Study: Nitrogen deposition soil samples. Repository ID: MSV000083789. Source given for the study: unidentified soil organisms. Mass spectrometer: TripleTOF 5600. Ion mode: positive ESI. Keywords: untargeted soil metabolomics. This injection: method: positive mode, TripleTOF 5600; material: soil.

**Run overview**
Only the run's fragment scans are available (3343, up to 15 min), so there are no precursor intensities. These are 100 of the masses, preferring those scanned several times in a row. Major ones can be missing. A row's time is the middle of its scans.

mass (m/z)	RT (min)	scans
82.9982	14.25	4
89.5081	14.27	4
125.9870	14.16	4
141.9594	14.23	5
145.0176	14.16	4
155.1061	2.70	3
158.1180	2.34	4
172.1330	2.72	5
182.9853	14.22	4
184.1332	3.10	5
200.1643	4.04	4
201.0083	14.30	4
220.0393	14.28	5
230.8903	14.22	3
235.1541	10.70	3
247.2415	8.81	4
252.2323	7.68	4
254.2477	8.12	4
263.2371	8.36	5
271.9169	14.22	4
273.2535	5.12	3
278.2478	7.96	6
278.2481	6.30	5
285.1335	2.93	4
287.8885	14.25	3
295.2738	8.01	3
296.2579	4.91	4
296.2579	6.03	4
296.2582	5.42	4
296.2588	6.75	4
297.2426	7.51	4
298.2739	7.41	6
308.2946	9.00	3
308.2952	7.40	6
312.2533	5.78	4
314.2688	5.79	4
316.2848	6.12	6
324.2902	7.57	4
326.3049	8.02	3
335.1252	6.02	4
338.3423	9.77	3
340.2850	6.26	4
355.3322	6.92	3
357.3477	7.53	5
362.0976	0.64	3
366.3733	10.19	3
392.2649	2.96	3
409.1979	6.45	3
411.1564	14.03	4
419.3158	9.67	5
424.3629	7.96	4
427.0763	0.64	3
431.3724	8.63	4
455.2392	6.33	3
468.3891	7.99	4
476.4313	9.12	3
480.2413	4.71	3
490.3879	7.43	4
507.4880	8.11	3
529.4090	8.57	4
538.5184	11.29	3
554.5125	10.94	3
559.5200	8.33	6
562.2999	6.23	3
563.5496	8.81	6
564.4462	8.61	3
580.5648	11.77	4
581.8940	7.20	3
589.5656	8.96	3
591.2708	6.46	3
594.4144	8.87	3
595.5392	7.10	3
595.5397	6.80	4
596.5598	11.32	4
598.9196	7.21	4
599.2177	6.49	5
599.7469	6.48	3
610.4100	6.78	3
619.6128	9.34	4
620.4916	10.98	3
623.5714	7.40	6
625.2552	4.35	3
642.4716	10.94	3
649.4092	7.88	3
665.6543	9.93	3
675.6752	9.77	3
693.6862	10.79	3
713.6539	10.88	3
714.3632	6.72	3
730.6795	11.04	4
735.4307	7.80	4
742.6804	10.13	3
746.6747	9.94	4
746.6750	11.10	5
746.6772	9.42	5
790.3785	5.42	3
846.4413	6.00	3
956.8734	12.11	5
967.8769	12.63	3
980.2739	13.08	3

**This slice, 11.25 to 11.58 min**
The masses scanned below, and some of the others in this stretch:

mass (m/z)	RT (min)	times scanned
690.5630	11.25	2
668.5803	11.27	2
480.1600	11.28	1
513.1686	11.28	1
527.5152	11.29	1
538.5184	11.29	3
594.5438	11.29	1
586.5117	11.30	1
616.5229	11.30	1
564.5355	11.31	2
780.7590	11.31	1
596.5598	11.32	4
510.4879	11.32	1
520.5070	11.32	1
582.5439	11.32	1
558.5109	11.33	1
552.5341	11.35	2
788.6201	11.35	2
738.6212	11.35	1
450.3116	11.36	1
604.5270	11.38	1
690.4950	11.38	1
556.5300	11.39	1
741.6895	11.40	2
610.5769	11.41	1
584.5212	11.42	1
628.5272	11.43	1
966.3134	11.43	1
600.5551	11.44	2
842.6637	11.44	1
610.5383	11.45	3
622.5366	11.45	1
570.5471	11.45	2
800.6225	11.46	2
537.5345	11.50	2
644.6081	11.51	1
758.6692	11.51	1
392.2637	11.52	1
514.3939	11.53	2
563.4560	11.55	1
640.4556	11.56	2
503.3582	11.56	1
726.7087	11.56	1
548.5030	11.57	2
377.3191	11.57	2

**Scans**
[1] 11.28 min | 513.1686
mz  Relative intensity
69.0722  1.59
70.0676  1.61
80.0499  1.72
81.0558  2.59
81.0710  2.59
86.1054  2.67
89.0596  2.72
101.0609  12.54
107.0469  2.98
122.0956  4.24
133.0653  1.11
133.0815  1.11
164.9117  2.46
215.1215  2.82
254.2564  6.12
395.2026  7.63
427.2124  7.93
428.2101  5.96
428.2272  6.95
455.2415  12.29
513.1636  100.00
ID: By mass alone: 101.0609 C5H9O2+, 89.0596 C4H9O2+, 81.0710 C6H9+, 80.0499 C5H6N+. Often a marker: 89.0596 (polyethylene glycol unit); isomers are possible. No confident formula. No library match.

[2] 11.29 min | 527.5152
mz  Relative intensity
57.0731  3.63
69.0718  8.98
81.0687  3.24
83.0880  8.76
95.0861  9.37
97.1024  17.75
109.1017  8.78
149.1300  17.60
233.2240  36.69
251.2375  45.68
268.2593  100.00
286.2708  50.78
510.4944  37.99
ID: Ion formula probably C32H67N2O3+. This scan alone may not settle the call. Much of the strong signal is not assigned to this ion.

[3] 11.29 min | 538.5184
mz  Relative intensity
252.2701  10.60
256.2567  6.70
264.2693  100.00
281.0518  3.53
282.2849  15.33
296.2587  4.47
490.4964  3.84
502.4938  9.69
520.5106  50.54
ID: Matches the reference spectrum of Cer 18:1;O2/16:0: C34H67NO3, ion [M+H]+. (ceramide).
Annotated peaks: 520.5106 C34H66NO2+ (loss of H2O); 490.4964 C33H64NO+ (loss of CH4O2); 264.2693 C18H34N+; 252.2701 C17H34N+

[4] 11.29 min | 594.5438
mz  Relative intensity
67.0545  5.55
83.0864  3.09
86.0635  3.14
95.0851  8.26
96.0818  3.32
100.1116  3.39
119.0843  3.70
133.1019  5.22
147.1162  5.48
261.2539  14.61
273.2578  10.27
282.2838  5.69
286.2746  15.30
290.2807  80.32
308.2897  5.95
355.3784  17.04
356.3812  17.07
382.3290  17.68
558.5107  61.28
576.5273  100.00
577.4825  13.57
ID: Ion formula probably C37H72NO4+. This scan alone may not settle the call.

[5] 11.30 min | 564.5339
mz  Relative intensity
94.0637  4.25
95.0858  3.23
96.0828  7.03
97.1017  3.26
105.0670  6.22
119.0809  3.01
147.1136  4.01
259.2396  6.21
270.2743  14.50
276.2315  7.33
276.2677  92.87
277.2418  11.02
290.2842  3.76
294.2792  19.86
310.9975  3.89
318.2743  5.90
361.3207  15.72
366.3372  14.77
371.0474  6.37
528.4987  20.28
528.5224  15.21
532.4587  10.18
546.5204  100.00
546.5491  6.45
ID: Ion formula C36H70NO3+; adduct and structure open. This scan alone may not settle the call.

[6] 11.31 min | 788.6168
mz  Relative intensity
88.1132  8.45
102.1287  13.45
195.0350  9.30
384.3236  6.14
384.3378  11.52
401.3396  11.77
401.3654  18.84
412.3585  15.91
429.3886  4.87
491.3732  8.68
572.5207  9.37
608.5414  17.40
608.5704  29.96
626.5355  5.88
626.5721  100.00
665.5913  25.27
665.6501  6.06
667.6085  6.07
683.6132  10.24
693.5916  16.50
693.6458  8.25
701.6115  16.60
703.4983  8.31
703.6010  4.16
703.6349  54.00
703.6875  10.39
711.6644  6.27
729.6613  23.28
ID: By mass alone: 102.1287 C6H16N+, 88.1132 C5H14N+. No confident formula. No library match.

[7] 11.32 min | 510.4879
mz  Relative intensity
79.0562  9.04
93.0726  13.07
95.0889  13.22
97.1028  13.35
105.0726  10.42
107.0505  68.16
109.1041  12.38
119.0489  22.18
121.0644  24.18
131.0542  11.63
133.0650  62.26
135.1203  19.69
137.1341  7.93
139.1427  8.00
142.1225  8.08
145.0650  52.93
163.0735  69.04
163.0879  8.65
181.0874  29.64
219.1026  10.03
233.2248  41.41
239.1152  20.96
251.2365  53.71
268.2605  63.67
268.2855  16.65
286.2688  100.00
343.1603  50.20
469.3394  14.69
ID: Ion formula probably C32H64NO3+. Another ion of the same compound would help confirm this. Much of the strong signal is not assigned to this ion.

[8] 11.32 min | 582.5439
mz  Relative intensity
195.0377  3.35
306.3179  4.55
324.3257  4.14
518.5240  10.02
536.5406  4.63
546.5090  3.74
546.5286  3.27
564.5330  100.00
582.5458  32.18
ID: Likely formula C36H71NO4 ([M+H]+, ion C36H72NO4+).
Annotated peaks: 582.5458 precursor; 564.5330 C36H70NO3+ (loss of H2O); 536.5406 C35H70NO2+ (loss of CH2O2); 324.3257 C21H42NO+; 306.3179 C21H40N+

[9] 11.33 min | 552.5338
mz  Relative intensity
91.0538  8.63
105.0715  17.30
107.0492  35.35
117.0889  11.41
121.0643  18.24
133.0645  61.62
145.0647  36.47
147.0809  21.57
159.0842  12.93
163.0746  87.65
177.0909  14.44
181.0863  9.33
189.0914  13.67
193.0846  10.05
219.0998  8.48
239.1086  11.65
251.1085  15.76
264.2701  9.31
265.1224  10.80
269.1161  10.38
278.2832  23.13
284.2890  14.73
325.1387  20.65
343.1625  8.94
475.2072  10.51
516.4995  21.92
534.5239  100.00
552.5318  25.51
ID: Ion formula C35H70NO3+; adduct and structure open.

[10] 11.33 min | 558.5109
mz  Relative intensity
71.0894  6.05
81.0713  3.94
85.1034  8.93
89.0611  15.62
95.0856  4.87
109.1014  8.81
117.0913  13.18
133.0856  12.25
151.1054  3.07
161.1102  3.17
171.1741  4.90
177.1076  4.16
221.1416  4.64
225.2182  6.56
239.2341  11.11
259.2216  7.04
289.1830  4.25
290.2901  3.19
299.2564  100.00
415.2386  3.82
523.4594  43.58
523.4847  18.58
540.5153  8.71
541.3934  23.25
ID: Likely formula C33H64O5 ([M+NH4]+, ion C33H68NO5+). Class: Glycerolipids.
Annotated peaks: 299.2564 C18H35O3+; 171.1741 C11H23O+; 117.0913 C6H13O2+; 109.1014 C8H13+; 95.0856 C7H11+

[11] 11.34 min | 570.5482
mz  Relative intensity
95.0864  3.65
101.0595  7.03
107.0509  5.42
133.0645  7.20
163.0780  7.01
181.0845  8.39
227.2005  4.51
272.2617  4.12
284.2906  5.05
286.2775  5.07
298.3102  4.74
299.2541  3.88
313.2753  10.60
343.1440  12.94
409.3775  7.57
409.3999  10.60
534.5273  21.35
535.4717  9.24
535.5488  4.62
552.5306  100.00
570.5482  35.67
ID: Ion formula C35H72NO4+; adduct and structure open. This scan alone may not settle the call.

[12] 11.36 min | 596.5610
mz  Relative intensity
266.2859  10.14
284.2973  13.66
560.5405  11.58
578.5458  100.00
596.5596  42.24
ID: Ion formula probably C37H74NO4+. This scan alone may not settle the call.

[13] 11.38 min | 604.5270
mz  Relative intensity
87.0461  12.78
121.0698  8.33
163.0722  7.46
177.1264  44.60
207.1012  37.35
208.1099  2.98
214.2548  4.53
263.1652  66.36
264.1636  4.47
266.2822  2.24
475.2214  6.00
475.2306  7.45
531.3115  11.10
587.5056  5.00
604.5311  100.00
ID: Comes out with scan 8, and the two masses fit one molecule, C36H71NO4, as [M+H]+ there and [M+Na]+ here. So this ion is probably C36H71NNaO4+.

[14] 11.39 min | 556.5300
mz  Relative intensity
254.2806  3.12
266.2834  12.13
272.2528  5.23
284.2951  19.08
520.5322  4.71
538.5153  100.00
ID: Ion formula C34H70NO4+; adduct and structure open. This scan alone may not settle the call.

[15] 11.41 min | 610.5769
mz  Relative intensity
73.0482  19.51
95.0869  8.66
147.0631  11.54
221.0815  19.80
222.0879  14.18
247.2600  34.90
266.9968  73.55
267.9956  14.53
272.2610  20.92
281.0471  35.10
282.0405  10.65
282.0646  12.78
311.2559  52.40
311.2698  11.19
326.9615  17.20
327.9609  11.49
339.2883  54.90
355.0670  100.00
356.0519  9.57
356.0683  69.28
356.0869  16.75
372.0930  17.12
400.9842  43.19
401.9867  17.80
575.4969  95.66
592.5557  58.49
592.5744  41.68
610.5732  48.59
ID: Ion formula probably C38H76NO4+. Much of the strong signal is not assigned to this ion.

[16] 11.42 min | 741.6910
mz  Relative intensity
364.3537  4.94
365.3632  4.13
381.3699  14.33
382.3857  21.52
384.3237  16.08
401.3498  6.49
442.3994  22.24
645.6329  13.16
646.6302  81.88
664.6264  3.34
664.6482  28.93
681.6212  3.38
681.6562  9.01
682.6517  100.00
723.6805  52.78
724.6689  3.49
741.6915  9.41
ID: Ion formula probably C48H89N2O3+.
Annotated peaks: 741.6915 precursor; 723.6805 C48H87N2O2+ (loss of H2O); 682.6517 C46H84NO2+ (loss of C2H5NO); 681.6562 C47H85O2+ (loss of CH4N2O); 646.6302 C46H80N+

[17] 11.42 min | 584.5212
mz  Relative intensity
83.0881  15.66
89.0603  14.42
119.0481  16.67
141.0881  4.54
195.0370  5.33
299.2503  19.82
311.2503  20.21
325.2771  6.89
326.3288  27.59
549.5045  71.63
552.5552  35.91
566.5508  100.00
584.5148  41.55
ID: Ion formula C35H70NO5+; adduct and structure open. This scan alone may not settle the call. Much of the strong signal is not assigned to this ion.

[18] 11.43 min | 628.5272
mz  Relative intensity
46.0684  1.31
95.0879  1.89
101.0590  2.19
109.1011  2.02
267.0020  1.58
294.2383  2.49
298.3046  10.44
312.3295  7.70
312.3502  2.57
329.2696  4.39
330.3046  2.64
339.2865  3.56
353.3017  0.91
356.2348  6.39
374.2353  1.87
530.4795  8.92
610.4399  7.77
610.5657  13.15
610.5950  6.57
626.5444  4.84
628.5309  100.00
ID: Ion formula probably C38H71NNaO4+. Another ion of the same compound would help confirm this.

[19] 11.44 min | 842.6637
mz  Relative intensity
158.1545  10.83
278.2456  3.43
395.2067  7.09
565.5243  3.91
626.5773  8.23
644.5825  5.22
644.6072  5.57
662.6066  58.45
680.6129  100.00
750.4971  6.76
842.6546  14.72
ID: Probably HexCer 42:2;O4, C48H91NO10, as [M+H]+.
Annotated peaks: 680.6129 C46H80O3+•; 662.6066 C42H80NO4+; 644.5825 C38H78NO6+; 395.2067 C21H31O7+; 158.1545 C9H20NO+

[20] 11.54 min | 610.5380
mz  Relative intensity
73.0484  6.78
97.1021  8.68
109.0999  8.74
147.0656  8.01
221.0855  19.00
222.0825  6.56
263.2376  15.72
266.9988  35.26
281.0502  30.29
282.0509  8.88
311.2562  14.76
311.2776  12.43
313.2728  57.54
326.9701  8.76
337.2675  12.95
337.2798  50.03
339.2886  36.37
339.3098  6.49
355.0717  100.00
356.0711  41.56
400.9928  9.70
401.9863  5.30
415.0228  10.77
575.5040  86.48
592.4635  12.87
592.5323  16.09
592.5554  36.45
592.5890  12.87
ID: DG 34:2, C37H68O5, [M+NH4]+; diacylglycerol by its class-specific fragments. Sum composition; the individual chains are not resolved.
Annotated peaks: 592.5323 C37H70NO4+ (loss of H2O); 575.5040 C37H67O4+ (loss of H2O + NH3); 339.2886 C21H39O3+; 313.2728 C19H37O3+; 311.2562 C19H35O3+; 263.2376 C18H31O+; 147.0656 C6H11O4+; 97.1021 C7H13+

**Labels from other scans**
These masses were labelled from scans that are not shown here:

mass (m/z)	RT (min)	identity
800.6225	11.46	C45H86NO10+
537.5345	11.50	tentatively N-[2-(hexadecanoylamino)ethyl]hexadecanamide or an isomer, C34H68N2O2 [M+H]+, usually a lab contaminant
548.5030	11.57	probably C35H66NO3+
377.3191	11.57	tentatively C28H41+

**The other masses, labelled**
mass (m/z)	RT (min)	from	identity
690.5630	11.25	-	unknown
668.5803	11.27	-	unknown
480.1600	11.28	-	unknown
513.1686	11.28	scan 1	unknown
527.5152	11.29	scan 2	tentatively C32H67N2O3+ (the spectrum may be mixed)
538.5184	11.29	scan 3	putatively Cer 18:1;O2/16:0, C34H67NO3 [M+H]+
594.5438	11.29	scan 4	tentatively C37H72NO4+
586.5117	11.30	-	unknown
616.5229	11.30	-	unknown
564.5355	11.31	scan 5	probably C36H70NO3+
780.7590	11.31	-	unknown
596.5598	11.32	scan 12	tentatively C37H74NO4+
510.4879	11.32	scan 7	tentatively C32H64NO3+ (the spectrum may be mixed)
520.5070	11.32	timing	probably [M+H-H2O]+ of the molecule that gives 538.5184 (putatively Cer 18:1;O2/16:0)
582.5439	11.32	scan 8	probably C36H71NO4 [M+H]+
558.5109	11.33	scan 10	probably C33H64O5 [M+NH4]+
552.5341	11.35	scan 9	probably C35H70NO3+
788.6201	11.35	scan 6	unknown
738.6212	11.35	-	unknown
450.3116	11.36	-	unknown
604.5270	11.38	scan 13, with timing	probably [M+Na]+ of the molecule that gives 582.5439 (C36H71NO4)
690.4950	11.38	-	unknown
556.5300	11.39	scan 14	probably C34H70NO4+
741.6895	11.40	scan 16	tentatively C48H89N2O3+
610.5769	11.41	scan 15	tentatively C38H76NO4+ (the spectrum may be mixed)
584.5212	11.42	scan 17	probably C35H70NO5+ (the spectrum may be mixed)
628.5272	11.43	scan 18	tentatively C38H71NNaO4+
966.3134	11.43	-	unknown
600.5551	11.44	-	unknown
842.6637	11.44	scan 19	likely HexCer 42:2;O4, C48H91NO10 [M+H]+
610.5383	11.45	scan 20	DG 34:2, C37H68O5 [M+NH4]+
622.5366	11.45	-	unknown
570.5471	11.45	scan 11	probably C35H72NO4+
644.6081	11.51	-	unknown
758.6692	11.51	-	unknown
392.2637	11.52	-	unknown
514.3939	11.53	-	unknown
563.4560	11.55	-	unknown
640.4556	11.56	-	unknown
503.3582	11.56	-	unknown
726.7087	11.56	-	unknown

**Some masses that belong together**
- At 11.29 min, 2 masses probably come from one molecule, putatively Cer 18:1;O2/16:0 (C34H67NO3): 538.5184 [M+H]+ and 520.5070 [M+H-H2O]+.
- At 11.32 min, 2 masses probably come from one molecule, C36H71NO4: 582.5439 [M+H]+ and 604.5270 [M+Na]+.